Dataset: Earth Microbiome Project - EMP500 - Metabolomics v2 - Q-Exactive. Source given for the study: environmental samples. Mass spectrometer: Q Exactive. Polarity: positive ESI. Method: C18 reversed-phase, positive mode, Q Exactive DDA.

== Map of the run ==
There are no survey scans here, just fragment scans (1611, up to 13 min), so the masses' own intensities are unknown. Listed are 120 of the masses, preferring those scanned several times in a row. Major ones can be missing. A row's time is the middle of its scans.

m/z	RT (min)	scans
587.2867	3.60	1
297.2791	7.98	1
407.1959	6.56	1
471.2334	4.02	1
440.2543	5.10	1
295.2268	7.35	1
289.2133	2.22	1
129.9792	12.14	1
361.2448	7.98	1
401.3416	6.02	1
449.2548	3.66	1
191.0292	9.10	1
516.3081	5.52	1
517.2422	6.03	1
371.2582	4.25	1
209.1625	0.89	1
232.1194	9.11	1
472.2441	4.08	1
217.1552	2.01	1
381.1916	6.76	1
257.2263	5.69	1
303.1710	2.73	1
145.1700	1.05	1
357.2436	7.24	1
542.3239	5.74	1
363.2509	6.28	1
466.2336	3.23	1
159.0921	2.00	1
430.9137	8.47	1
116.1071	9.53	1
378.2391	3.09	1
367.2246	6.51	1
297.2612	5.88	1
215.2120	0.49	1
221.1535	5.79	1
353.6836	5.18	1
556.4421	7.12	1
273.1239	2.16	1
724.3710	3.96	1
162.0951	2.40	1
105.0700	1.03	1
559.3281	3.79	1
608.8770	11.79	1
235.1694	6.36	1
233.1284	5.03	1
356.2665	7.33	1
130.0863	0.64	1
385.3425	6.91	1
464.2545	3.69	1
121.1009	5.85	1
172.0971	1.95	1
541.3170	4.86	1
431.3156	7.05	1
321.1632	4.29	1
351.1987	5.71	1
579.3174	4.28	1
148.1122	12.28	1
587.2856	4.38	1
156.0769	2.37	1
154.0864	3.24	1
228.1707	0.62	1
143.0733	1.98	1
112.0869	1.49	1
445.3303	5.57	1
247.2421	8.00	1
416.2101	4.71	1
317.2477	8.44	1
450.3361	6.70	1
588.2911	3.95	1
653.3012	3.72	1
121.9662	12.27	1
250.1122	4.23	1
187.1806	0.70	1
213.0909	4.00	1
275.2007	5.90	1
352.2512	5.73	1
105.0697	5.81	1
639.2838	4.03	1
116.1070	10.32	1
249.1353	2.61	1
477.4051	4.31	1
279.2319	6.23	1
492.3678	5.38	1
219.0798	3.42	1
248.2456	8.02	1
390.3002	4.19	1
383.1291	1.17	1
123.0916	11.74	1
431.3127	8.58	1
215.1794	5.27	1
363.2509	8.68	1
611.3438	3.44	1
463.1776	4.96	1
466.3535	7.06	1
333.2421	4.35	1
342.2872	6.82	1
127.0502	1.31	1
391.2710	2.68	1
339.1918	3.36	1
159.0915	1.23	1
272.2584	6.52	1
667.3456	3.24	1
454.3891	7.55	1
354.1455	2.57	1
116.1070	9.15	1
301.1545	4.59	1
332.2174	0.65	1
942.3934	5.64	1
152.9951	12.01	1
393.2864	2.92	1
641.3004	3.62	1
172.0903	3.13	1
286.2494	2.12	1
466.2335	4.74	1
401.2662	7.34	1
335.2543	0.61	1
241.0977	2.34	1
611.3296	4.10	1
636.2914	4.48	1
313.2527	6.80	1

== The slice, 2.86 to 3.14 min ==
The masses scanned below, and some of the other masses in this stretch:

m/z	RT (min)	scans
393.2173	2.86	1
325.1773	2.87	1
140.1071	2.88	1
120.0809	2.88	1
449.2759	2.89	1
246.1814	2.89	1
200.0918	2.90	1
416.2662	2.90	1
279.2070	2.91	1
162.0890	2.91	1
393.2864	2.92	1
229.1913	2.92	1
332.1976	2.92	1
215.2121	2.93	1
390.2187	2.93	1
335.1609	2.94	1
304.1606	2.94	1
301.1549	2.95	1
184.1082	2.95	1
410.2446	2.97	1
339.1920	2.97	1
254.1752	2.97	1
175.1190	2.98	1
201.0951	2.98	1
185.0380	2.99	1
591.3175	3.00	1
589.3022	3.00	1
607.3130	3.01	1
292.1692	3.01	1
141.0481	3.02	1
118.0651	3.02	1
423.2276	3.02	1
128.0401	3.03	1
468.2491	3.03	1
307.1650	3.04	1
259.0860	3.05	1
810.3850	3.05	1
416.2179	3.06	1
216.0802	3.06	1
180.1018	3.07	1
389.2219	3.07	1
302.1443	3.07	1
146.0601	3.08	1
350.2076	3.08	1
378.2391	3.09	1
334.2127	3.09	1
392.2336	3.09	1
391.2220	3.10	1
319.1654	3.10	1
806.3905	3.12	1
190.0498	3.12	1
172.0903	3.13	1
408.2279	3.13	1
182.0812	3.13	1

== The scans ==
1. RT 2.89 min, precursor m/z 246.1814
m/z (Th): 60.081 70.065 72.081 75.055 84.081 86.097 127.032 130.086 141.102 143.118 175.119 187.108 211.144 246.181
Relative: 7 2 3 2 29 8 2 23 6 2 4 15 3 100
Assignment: Ion formula C11H24N3O3+; adduct and structure open. Confidence 1.00. Class: Carboxylic acids and derivatives.
Structure candidates for C11H24N3O3 [M]+, most likely first: 0.28 C[N+](C)(C)CC(=O)NCCCCC(N)C(=O)O | 0.07 C[N+](C)(C)CC(=O)NC(CCCCN)C(=O)O (in silico) | 0.65 none of these
Assigned peaks: 60.081 C3H10N+ (C8H14N2O3 lost) | 70.065 C4H8N+ (C7H16N2O3 lost) | 72.081 C4H10N+ (C7H14N2O3 lost) | 75.055 C2H7N2O+ (C9H17NO2 lost) | 84.081 C5H10N+ (C6H14N2O3 lost) | 86.097 C5H12N+ (C6H12N2O3 lost) | 130.086 C6H12NO2+ (C5H12N2O lost) | 141.102 C7H13N2O+ (C4H11NO2 lost) | 143.118 C7H15N2O+ (C4H9NO2 lost) | 187.108 C8H15N2O3+ (C3H9N lost) | 211.144 C11H19N2O2+ (H2O + NH3 lost) | 246.181 C11H24N3O3+ precursor

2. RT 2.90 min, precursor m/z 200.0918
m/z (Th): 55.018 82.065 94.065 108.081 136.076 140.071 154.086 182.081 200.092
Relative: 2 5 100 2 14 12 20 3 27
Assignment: Ion formula C9H14NO4+; adduct and structure open. Confidence 1.00.
Assigned peaks: 82.065 C5H8N+ (C4H6O4 lost) | 94.065 C6H8N+ (C3H6O4 lost) | 136.076 C8H10NO+ (CH2O2 + H2O lost) | 140.071 C7H10NO2+ (C2H4O2 lost) | 154.086 C8H12NO2+ (CH2O2 lost) | 200.092 C9H14NO4+ precursor

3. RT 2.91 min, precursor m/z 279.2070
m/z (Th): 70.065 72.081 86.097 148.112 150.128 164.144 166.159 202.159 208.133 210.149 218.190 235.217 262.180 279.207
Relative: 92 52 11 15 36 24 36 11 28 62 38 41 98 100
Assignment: Likely formula C16H26N2O2 ([M+H]+, ion C16H27N2O2+). Confidence 0.73.
Assigned peaks: 70.065 C4H8N+ | 72.081 C4H10N+ | 86.097 C5H12N+ (C11H15NO2 lost) | 148.112 C10H14N+ (C6H13NO2 lost) | 150.128 C10H16N+ (C6H11NO2 lost) | 164.144 C11H18N+ (C5H9NO2 lost) | 166.159 C11H20N+ (C5H7NO2 lost) | 202.159 C14H20N+ (C2H7NO2 lost) | 208.133 C12H18NO2+ (C4H9N lost) | 210.149 C12H20NO2+ (C4H7N lost) | 218.190 C15H24N+ (CH3NO2 lost) | 235.217 C15H27N2+ (CO2 lost) | 262.180 C16H24NO2+ (NH3 lost) | 279.207 C16H27N2O2+ precursor

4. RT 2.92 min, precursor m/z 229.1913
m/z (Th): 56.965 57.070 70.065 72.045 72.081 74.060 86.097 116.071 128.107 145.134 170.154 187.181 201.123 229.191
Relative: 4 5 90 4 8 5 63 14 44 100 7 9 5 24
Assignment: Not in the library, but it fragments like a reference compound (CCC(=O)NCCCCCNC(C)=O) offset by +28.0313 = +C2H4. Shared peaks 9, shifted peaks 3. Ion C12H25N2O2+, neutral C12H24N2O2. Treat the relationship as a lead only.
Assigned peaks: 70.065 C4H8N+ (C8H17NO2 lost) | 72.045 C3H6NO+ (C9H19NO lost) | 72.081 C4H10N+ (C8H15NO2 lost) | 74.060 C3H8NO+ (C9H17NO lost) | 86.097 C5H12N+ (C7H13NO2 lost) | 116.071 C5H10NO2+ (C7H15N lost) | 128.107 C7H14NO+ (C5H11NO lost) | 145.134 C7H17N2O+ (C5H8O lost) | 170.154 C10H20NO+ (C2H5NO lost) | 187.181 C10H23N2O+ (C2H2O lost) | 229.191 C12H25N2O2+ precursor

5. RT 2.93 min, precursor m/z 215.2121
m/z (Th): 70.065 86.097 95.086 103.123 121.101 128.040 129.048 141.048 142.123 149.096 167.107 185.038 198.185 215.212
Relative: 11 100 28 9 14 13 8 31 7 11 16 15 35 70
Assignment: Likely formula C12H26N2O ([M+H]+, ion C12H27N2O+). Confidence 0.89.
Structure candidates for C12H26N2O [M+H]+, most likely first: 0.11 C7:0 Cadaverine, CCCCCCC(=O)NCCCCCN (in silico) | 0.89 none of these
Assigned peaks: 70.065 C4H8N+ (C8H19NO lost) | 86.097 C5H12N+ (C7H15NO lost) | 95.086 C7H11+ | 103.123 C5H15N2+ (C7H12O lost) | 142.123 C8H16NO+ (C4H11N lost) | 198.185 C12H24NO+ (NH3 lost) | 215.212 C12H27N2O+ precursor

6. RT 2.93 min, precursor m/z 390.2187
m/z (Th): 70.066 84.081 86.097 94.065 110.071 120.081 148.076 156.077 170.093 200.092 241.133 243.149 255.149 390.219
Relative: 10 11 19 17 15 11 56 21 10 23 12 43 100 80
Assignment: Low-mass fragments fit 170.093 C7H12N3O2+, 156.077 C6H10N3O2+, 120.081 C8H10N+, 110.071 C5H8N3+, 94.065 C6H8N+, 86.097 C5H12N+, 84.081 C5H10N+, 70.066 C4H8N+. Formula: undetermined. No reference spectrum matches.

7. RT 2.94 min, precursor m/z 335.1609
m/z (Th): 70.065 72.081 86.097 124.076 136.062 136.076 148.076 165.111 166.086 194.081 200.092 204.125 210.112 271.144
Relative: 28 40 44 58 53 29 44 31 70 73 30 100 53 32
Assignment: Ion formula probably C17H23N2O5+. A better scan would help confirm this. Confidence 0.75.
Assigned peaks: 70.065 C4H8N+ | 72.081 C4H10N+ | 86.097 C5H12N+ | 124.076 C7H10NO+ | 136.076 C8H10NO+ (C9H13NO4 lost) | 148.076 C9H10NO+ (C8H13NO4 lost) | 166.086 C9H12NO2+ (C8H11NO3 lost) | 194.081 C10H12NO3+ (C7H11NO2 lost) | 200.092 C9H14NO4+ (C8H9NO lost) | 210.112 C11H16NO3+ (C6H7NO2 lost) | 271.144 C16H19N2O2+ (CH2O2 + H2O lost)

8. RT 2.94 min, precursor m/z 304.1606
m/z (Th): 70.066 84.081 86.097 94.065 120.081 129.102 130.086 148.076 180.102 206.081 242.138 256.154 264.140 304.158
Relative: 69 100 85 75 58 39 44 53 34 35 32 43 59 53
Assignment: Low-mass fragments fit 129.102 C6H13N2O+, 94.065 C6H8N+, 86.097 C5H12N+, 84.081 C5H10N+, 70.066 C4H8N+. Formula: undetermined. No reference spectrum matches.

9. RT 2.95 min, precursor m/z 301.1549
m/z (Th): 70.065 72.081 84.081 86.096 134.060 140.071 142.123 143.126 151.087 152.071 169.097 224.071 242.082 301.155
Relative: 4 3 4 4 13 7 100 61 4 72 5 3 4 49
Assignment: Ion formula probably C17H21N2O3+. Confidence 0.86.
Assigned peaks: 70.065 C4H8N+ | 86.096 C5H12N+ | 134.060 C8H8NO+ (C9H13NO2 lost) | 140.071 C7H10NO2+ (C10H11NO lost) | 142.123 C8H16NO+ (C9H5NO2 lost) | 152.071 C8H10NO2+ (C9H11NO lost) | 169.097 C8H13N2O2+ (C9H8O lost) | 242.082 C14H12NO3+ (C3H9N lost) | 301.155 C17H21N2O3+ precursor

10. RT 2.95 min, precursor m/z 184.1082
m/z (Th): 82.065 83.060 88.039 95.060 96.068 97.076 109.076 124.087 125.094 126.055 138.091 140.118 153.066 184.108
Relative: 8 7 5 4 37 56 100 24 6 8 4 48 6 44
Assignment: Level 3: related to the [M+H]+ ion of a known compound, CCNC(Cc1cncn1C)C(=O)O, with -CH2 (-14.0157 Da). (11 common, 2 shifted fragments) So [M+H]+ of C8H13N3O2. Most simply one CH2 fewer (demethylated form or lower homolog), position undetermined. The formula is firmer than the structure.
Assigned peaks: 83.060 C4H7N2+ (C4H7NO2 lost) | 88.039 C3H6NO2+ (C5H8N2 lost) | 95.060 C5H7N2+ (C3H7NO2 lost) | 97.076 C5H9N2+ (C3H5NO2 lost) | 109.076 C6H9N2+ (C2H5NO2 lost) | 124.087 C6H10N3+ (C2H4O2 lost) | 140.118 C7H14N3+ (CO2 lost) | 153.066 C7H9N2O2+ (CH5N lost) | 184.108 C8H14N3O2+ precursor

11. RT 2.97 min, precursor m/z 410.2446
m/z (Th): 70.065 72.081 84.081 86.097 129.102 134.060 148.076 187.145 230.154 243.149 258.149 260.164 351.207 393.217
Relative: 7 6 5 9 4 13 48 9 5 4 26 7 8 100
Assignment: Ion C24H32N3O3+; neutral C24H31N3O3, RDBE 11; structure open.
Assigned peaks: 70.065 C4H8N+ | 72.081 C4H10N+ | 84.081 C5H10N+ | 86.097 C5H12N+ | 129.102 C6H13N2O+ | 134.060 C8H8NO+ | 148.076 C9H10NO+ | 187.145 C9H19N2O2+ | 230.154 C15H20NO+ (C9H12N2O2 lost) | 243.149 C15H19N2O+ (C9H13NO2 lost) | 258.149 C16H20NO2+ (C8H12N2O lost) | 260.164 C16H22NO2+ (C8H10N2O lost) | 351.207 C22H27N2O2+ (C2H5NO lost) | 393.217 C24H29N2O3+ (NH3 lost)

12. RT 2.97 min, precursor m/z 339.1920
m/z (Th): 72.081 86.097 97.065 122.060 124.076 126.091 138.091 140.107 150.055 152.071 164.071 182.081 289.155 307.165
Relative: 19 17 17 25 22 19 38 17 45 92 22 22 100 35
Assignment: Likely formula C17H26N2O5 ([M+H]+, ion C17H27N2O5+). A better scan would help confirm this. Confidence 0.73.
Assigned peaks: 72.081 C4H10N+ | 86.097 C5H12N+ | 97.065 C6H9O+ | 122.060 C7H8NO+ | 124.076 C7H10NO+ | 126.091 C7H12NO+ | 138.091 C8H12NO+ | 140.107 C8H14NO+ (C9H13NO4 lost) | 150.055 C8H8NO2+ (C9H19NO3 lost) | 152.071 C8H10NO2+ (C9H17NO3 lost) | 164.071 C9H10NO2+ (C8H17NO3 lost) | 182.081 C9H12NO3+ (C8H15NO2 lost) | 289.155 C16H21N2O3+ | 307.165 C16H23N2O4+ (CH4O lost)

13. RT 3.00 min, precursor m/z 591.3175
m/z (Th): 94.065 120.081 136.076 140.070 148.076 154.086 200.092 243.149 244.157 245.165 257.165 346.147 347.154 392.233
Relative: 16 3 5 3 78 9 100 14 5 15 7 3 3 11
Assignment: Likely formula C33H42N4O6 ([M+H]+, ion C33H43N4O6+). Confidence 0.71.
Assigned peaks: 94.065 C6H8N+ | 136.076 C8H10NO+ | 148.076 C9H10NO+ | 154.086 C8H12NO2+ | 200.092 C9H14NO4+ | 243.149 C15H19N2O+ | 245.165 C15H21N2O+ | 257.165 C16H21N2O+ | 392.233 C24H30N3O2+ (C9H13NO4 lost)

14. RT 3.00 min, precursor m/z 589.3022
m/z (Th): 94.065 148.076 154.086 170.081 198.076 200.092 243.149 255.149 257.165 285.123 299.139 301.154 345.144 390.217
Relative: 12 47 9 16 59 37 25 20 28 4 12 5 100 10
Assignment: [M+H]+ of C33H40N4O6; a weak lead is C=CC1=C(C)C(=O)NC1Cc1[nH]c(Cc2[nH]c3c(c2C)C(=O)CC3=C2NC(C(=O)O)C(C)C2CCC(=O)O)c(CC)c1C or something close to it. Confidence 0.51.
Structure candidates for C33H40N4O6 [M+H]+, most likely first: 0.22 C=CC1=C(C)C(=O)NC1Cc1[nH]c(Cc2[nH]c3c(c2C)C(=O)CC3=C2NC(C(=O)O)C(C)C2CCC(=O)O)c(CC)c1C | 0.04 C=CC1=C(C)C(=O)NC1Cc1[nH]c(Cc2[nH]c3c(c2C)C(=O)CC3=C2NC(CC(=O)O)C(C)C2CC(=O)O)c(CC)c1C | 0.74 none of these
Assigned peaks: 94.065 C6H8N+ | 148.076 C9H10NO+ | 154.086 C8H12NO2+ | 170.081 C8H12NO3+ | 198.076 C9H12NO4+ | 200.092 C9H14NO4+ | 243.149 C15H19N2O+ | 255.149 C16H19N2O+ | 257.165 C16H21N2O+ | 285.123 C16H17N2O3+ | 299.139 C17H19N2O3+ | 301.154 C17H21N2O3+ | 345.144 C18H21N2O5+ | 390.217 C24H28N3O2+ (C9H13NO4 lost)

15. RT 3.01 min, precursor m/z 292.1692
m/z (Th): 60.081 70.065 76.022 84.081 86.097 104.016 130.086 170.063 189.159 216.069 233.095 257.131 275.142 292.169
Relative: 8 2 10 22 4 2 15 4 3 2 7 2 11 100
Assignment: Likely formula C12H26N3O3S ([M]+, ion C12H26N3O3S+). Confidence 0.89.
Structure candidates for C12H26N3O3S [M]+, most likely first: 0.21 C[N+](C)(C)CCCCC(NC(=O)C(N)CS)C(=O)O (in silico) | 0.79 none of these
Assigned peaks: 60.081 C3H10N+ | 70.065 C4H8N+ | 76.022 C2H6NS+ | 84.081 C5H10N+ | 86.097 C5H12N+ | 104.016 C3H6NOS+ (C9H20N2O2 lost) | 130.086 C6H12NO2+ (C6H14N2OS lost) | 189.159 C9H21N2O2+ (C3H5NOS lost) | 233.095 C9H17N2O3S+ (C3H9N lost) | 257.131 C12H21N2O2S+ (H2O + NH3 lost) | 275.142 C12H23N2O3S+ (NH3 lost) | 292.169 C12H26N3O3S+ precursor

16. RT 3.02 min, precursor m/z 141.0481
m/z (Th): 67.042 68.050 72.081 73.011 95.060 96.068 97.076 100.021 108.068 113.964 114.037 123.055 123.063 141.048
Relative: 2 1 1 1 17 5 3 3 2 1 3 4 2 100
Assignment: Ion formula probably C6H9N2S+. May be an in-source fragment. Confidence 0.67.
Assigned peaks: 68.050 C4H6N+ (C2H3NS lost) | 73.011 C3H5S+ (C3H4N2 lost) | 95.060 C5H7N2+ (CH2S lost) | 97.076 C5H9N2+ (CS lost) | 100.021 C4H6NS+ (C2H3N lost) | 108.068 C6H8N2+• | 114.037 C5H8NS+ (HCN lost) | 141.048 C6H9N2S+ precursor

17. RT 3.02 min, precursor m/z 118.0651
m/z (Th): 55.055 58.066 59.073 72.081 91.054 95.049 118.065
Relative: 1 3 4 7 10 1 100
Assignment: Ion formula C8H8N+; adduct and structure open.

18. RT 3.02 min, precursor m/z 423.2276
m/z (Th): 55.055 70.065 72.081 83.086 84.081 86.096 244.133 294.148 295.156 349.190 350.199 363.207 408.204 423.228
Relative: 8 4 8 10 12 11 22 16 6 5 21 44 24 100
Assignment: Likely formula C25H30N2O4 ([M+H]+, ion C25H31N2O4+). Confidence 0.74.
Assigned peaks: 55.055 C4H7+ | 70.065 C4H8N+ | 72.081 C4H10N+ | 83.086 C6H11+ | 84.081 C5H10N+ | 86.096 C5H12N+ | 244.133 C15H18NO2+ (C10H13NO2 lost) | 294.148 C19H20NO2+ (C6H11NO2 lost) | 295.156 C19H21NO2+• | 349.190 C22H25N2O2+ (C3H6O2 lost) | 350.199 C22H26N2O2+• | 363.207 C23H27N2O2+ (C2H4O2 lost) | 408.204 C24H28N2O4+• | 423.228 C25H31N2O4+ precursor

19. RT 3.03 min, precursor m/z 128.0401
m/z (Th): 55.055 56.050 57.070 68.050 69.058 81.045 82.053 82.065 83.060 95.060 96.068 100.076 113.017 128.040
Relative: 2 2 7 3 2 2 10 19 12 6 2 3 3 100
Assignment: Low-mass fragments fit 95.060 C5H7N2+, 83.060 C4H7N2+, 82.065 C5H8N+, 81.045 C4H5N2+, 68.050 C4H6N+, 56.050 C3H6N+, 55.055 C4H7+. Formula: undetermined. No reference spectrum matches.

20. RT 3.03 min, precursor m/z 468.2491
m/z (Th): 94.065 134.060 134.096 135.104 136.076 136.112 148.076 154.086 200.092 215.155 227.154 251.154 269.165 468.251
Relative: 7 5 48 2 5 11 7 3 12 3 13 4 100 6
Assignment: Likely formula C26H33N3O5 ([M+H]+, ion C26H34N3O5+). A better scan would help confirm this. Confidence 0.90.
Structure candidates for C26H33N3O5 [M+H]+, most likely first: 0.17 COc1cc(C=CC(=O)N(CCCCN)CCCNC(=O)C=Cc2ccc(O)cc2)ccc1O | 0.09 COc1cc(C=CC(=O)NCCCN(CCCCN)C(=O)C=Cc2ccc(O)cc2)ccc1O | 0.04 COc1cc(C=CC(=O)NCCCCNCCCNC(=O)C=Cc2ccc(O)cc2)ccc1O | 0.04 COc1cc(C=CC(=O)NCCCNCCCCNC(=O)C=Cc2ccc(O)cc2)ccc1O | 0.66 none of these
Assigned peaks: 94.065 C6H8N+ | 134.060 C8H8NO+ | 134.096 C9H12N+ | 136.076 C8H10NO+ | 136.112 C9H14N+ | 148.076 C9H10NO+ | 200.092 C9H14NO4+ | 227.154 C15H19N2+ | 269.165 C17H21N2O+ (C9H13NO4 lost) | 468.251 C26H34N3O5+ precursor

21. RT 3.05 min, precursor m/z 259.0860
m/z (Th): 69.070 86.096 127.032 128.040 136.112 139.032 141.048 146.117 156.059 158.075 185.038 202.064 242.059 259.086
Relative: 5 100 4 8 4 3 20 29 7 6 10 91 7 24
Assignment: Ion formula probably C17H11N2O+. May be an in-source fragment. Much of the strong signal is not assigned to this ion.

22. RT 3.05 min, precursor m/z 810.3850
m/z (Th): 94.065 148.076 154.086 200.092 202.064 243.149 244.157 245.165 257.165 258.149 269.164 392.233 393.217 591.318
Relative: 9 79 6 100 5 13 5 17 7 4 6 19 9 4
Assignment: Low-mass fragments fit 154.086 C8H12NO2+, 94.065 C6H8N+. Formula: undetermined. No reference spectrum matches.

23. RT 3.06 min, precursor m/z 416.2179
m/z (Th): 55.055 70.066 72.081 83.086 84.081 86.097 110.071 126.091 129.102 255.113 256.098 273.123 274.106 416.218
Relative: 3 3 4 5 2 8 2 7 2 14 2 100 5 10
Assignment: Ion formula probably C22H30N3O5+. Confidence 0.62.
Assigned peaks: 83.086 C6H11+ | 86.097 C5H12N+ | 126.091 C7H12NO+ | 255.113 C15H15N2O2+ (C7H15NO3 lost) | 273.123 C15H17N2O3+ (C7H13NO2 lost) | 416.218 C22H30N3O5+ precursor

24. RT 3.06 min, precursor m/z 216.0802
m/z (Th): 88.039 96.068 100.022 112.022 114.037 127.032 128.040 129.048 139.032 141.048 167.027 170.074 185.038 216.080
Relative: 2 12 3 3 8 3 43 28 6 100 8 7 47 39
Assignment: Tentatively Ovothiol B, CNC(Cc1c(S)ncn1C)C(=O)O (C8H13N3O2S, [M+H]+). Confidence 0.56.
Structure candidates for C8H13N3O2S [M+H]+, most likely first: 0.56 Ovothiol B, CNC(Cc1c(S)ncn1C)C(=O)O | 0.44 none of these
Assigned peaks: 114.037 C5H8NS+ (C3H6N2O2 lost) | 129.048 C5H9N2S+ (C3H5NO2 lost) | 139.032 C6H7N2S+ (C2H7NO2 lost) | 141.048 C6H9N2S+ (C2H5NO2 lost) | 167.027 C7H7N2OS+ | 170.074 C7H12N3S+ (CH2O2 lost) | 185.038 C7H9N2O2S+ (CH5N lost) | 216.080 C8H14N3O2S+ precursor

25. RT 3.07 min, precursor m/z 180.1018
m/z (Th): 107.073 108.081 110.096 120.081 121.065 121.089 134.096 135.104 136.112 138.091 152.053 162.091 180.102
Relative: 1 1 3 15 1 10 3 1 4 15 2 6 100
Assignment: Ion formula C10H14NO2+; adduct and structure open. Confidence 0.99.
Assigned peaks: 110.096 C7H12N+ (C3H2O2 lost) | 120.081 C8H10N+ (C2H4O2 lost) | 121.089 C8H11N+• | 134.096 C9H12N+ (CH2O2 lost) | 136.112 C9H14N+ (CO2 lost) | 138.091 C8H12NO+ (C2H2O lost) | 162.091 C10H12NO+ (H2O lost) | 180.102 C10H14NO2+ precursor

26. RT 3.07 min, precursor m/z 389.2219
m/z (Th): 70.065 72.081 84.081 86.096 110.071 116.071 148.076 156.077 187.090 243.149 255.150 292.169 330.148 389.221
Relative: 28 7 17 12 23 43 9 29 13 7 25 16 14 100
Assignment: Losses from the precursor: C3H9N to 330.148. Candidate ion formulas, none certain: C17H33N4O4S+ 0.67. If right, neutral C17H32N4O4S, [M+H]+. If C17H33N4O4S+: peaks explained: 330.148 C14H24N3O4S+, 292.169 C12H26N3O3S+, 255.150 C16H19N2O+, 243.149 C15H19N2O+, 187.090 C8H15N2OS+, 156.077 C6H10N3O2+, 148.076 C9H10NO+, 116.071 C5H10NO2+, 110.071 C5H8N3+, 86.096 C5H12N+, 84.081 C5H10N+, 72.081 C4H10N+, 70.065 C4H8N+. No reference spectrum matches.

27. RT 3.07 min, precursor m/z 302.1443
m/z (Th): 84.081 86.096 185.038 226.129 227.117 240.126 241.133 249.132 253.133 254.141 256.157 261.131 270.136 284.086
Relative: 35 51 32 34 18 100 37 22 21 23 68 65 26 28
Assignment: Losses from the precursor: CH4S to 254.141. Low-mass fragments fit 86.096 C5H12N+, 84.081 C5H10N+. Formula: undetermined. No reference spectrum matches.

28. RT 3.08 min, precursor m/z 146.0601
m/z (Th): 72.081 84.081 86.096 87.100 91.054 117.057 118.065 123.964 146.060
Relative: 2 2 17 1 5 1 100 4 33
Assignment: Ion formula C9H8NO+; adduct and structure open. Confidence 1.00.
Assigned peaks: 91.054 C7H7+ (C2HNO lost) | 118.065 C8H8N+ (CO lost) | 146.060 C9H8NO+ precursor

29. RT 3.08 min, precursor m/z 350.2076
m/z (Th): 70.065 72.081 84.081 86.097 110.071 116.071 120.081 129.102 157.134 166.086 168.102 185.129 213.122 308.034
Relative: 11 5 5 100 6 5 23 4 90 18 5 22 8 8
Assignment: Likely formula C18H27N3O4 ([M+H]+, ion C18H28N3O4+). Confidence 0.96.
Structure candidates for C18H27N3O4 [M+H]+, most likely first: 0.08 Ala-Ile-Phe, CCC(C)C(NC(=O)C(C)N)C(=O)NC(Cc1ccccc1)C(=O)O | 0.05 Leu-Ala-Phe, CC(C)CC(N)C(=O)NC(C)C(=O)NC(Cc1ccccc1)C(=O)O | 0.87 none of these
Assigned peaks: 70.065 C4H8N+ | 72.081 C4H10N+ | 84.081 C5H10N+ | 86.097 C5H12N+ | 110.071 C5H8N3+ | 116.071 C5H10NO2+ | 120.081 C8H10N+ | 157.134 C8H17N2O+ (C10H11NO3 lost) | 166.086 C9H12NO2+ (C9H16N2O2 lost) | 168.102 C9H14NO2+ (C9H14N2O2 lost) | 185.129 C9H17N2O2+ (C9H11NO2 lost) | 213.122 C10H17N2O3+ (C8H11NO lost)

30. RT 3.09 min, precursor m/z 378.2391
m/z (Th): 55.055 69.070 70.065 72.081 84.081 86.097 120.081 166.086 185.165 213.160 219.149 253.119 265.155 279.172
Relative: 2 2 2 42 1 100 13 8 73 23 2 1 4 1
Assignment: Likely formula C20H31N3O4 ([M+H]+, ion C20H32N3O4+). Confidence 1.00. Class: Polypeptides.
Structure candidates for C20H31N3O4 [M+H]+, most likely first: 0.44 Ile-Val-Phe, CCC(C)C(N)C(=O)NC(C(=O)NC(Cc1ccccc1)C(=O)O)C(C)C | 0.04 Leu-Val-Phe, CC(C)CC(N)C(=O)NC(C(=O)NC(Cc1ccccc1)C(=O)O)C(C)C | 0.03 Val-Ile-Phe, CCC(C)C(NC(=O)C(N)C(C)C)C(=O)NC(Cc1ccccc1)C(=O)O | 0.49 none of these
Assigned peaks: 72.081 C4H10N+ | 86.097 C5H12N+ | 120.081 C8H10N+ | 166.086 C9H12NO2+ | 185.165 C10H21N2O+ (C10H11NO3 lost) | 213.160 C11H21N2O2+ (C9H11NO2 lost) | 265.155 C14H21N2O3+ (C6H11NO lost)

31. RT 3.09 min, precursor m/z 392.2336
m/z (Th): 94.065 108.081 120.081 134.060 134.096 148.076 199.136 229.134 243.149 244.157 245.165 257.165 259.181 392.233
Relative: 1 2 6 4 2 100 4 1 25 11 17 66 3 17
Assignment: Precursor ion composition C24H30N3O2+; no structure assigned.
Assigned peaks: 120.081 C8H10N+ | 134.060 C8H8NO+ | 148.076 C9H10NO+ | 243.149 C15H19N2O+ (C9H11NO lost) | 244.157 C15H20N2O+• | 245.165 C15H21N2O+ (C9H9NO lost) | 257.165 C16H21N2O+ (C8H9NO lost) | 392.233 C24H30N3O2+ precursor

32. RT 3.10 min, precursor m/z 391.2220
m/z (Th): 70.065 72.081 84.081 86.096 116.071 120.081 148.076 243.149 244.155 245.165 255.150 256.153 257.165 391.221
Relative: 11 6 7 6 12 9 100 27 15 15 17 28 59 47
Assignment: Losses from the precursor: C6H10O4 to 245.165. Low-mass fragments fit 120.081 C8H10N+, 116.071 C5H10NO2+, 86.096 C5H12N+, 84.081 C5H10N+, 72.081 C4H10N+, 70.065 C4H8N+. Candidate ion formulas, none certain: C21H31N2O5+ 0.13. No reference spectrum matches.

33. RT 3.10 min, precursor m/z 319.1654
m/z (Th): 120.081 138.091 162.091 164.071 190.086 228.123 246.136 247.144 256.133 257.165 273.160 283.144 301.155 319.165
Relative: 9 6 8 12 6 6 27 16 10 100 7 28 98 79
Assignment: Likely formula C17H22N2O4 ([M+H]+, ion C17H23N2O4+). Confidence 0.87.
Assigned peaks: 120.081 C8H10N+ (C9H13NO4 lost) | 138.091 C8H12NO+ (C9H11NO3 lost) | 162.091 C10H12NO+ (C7H11NO3 lost) | 164.071 C9H10NO2+ (C8H13NO2 lost) | 190.086 C11H12NO2+ (C6H11NO2 lost) | 228.123 C11H18NO4+ (C6H5N lost) | 246.136 C14H18N2O2+• | 247.144 C14H19N2O2+ (C3H4O2 lost) | 256.133 C16H18NO2+ (CH5NO2 lost) | 257.165 C16H21N2O+ (CH2O3 lost) | 273.160 C16H21N2O2+ (CH2O2 lost) | 283.144 C17H19N2O2+ (2 H2O lost) | 301.155 C17H21N2O3+ (H2O lost) | 319.165 C17H23N2O4+ precursor

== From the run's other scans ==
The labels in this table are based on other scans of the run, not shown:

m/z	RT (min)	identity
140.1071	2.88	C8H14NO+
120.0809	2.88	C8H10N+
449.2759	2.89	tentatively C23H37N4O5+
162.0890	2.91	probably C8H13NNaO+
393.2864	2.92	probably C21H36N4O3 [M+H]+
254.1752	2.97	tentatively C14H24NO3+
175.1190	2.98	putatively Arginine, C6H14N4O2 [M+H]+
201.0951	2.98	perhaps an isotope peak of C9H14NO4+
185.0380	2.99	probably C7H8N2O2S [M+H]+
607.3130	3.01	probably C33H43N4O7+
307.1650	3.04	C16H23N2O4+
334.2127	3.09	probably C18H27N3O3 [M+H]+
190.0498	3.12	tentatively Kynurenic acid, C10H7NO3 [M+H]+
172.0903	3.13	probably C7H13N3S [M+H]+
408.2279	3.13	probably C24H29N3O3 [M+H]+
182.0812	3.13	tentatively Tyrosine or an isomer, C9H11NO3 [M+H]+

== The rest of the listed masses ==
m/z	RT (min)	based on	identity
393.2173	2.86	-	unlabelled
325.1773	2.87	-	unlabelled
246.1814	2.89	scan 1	C11H24N3O3+
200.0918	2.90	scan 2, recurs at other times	C9H14NO4+ (perhaps background, or a peak's tail)
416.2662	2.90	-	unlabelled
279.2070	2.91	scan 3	probably C16H26N2O2 [M+H]+
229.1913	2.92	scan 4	C12H25N2O2+
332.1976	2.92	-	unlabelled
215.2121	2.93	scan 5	probably C12H26N2O [M+H]+
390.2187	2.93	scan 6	unlabelled
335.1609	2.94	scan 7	tentatively C17H23N2O5+
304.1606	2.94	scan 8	unlabelled
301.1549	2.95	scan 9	tentatively C17H21N2O3+
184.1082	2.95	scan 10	probably C8H13N3O2 [M+H]+
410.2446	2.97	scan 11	C24H32N3O3+
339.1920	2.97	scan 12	probably C17H26N2O5 [M+H]+
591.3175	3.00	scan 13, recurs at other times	probably C33H42N4O6 [M+H]+ (perhaps background, or a peak's tail)
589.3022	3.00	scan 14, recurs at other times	tentatively C=CC1=C(C)C(=O)NC1Cc1[nH]c(Cc2[nH]c3c(c2C)C(=O)CC3=C2NC(C(=O)O)C(C)C2CCC(=O)O)c(CC)c1C or an isomer, C33H40N4O6 [M+H]+ (perhaps background, or a peak's tail)
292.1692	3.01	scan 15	probably C12H26N3O3S [M]+
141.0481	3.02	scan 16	tentatively C6H9N2S+
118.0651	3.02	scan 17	probably C8H8N+
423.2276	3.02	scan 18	probably C25H30N2O4 [M+H]+
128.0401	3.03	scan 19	unlabelled
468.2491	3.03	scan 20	probably C26H33N3O5 [M+H]+
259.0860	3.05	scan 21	tentatively C17H11N2O+ (the spectrum may be mixed)
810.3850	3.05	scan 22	unlabelled
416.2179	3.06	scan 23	tentatively C22H30N3O5+
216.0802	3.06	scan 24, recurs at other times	tentatively Ovothiol B, C8H13N3O2S [M+H]+ (perhaps background, or a peak's tail)
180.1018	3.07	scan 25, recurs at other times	C10H14NO2+ (perhaps background, or a peak's tail)
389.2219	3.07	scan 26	unlabelled
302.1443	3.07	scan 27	unlabelled
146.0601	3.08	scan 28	C9H8NO+
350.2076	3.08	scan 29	probably C18H27N3O4 [M+H]+
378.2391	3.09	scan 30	probably C20H31N3O4 [M+H]+
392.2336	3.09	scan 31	C24H30N3O2+
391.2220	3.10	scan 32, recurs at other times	unlabelled (perhaps background, or a peak's tail)
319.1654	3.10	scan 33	probably C17H22N2O4 [M+H]+
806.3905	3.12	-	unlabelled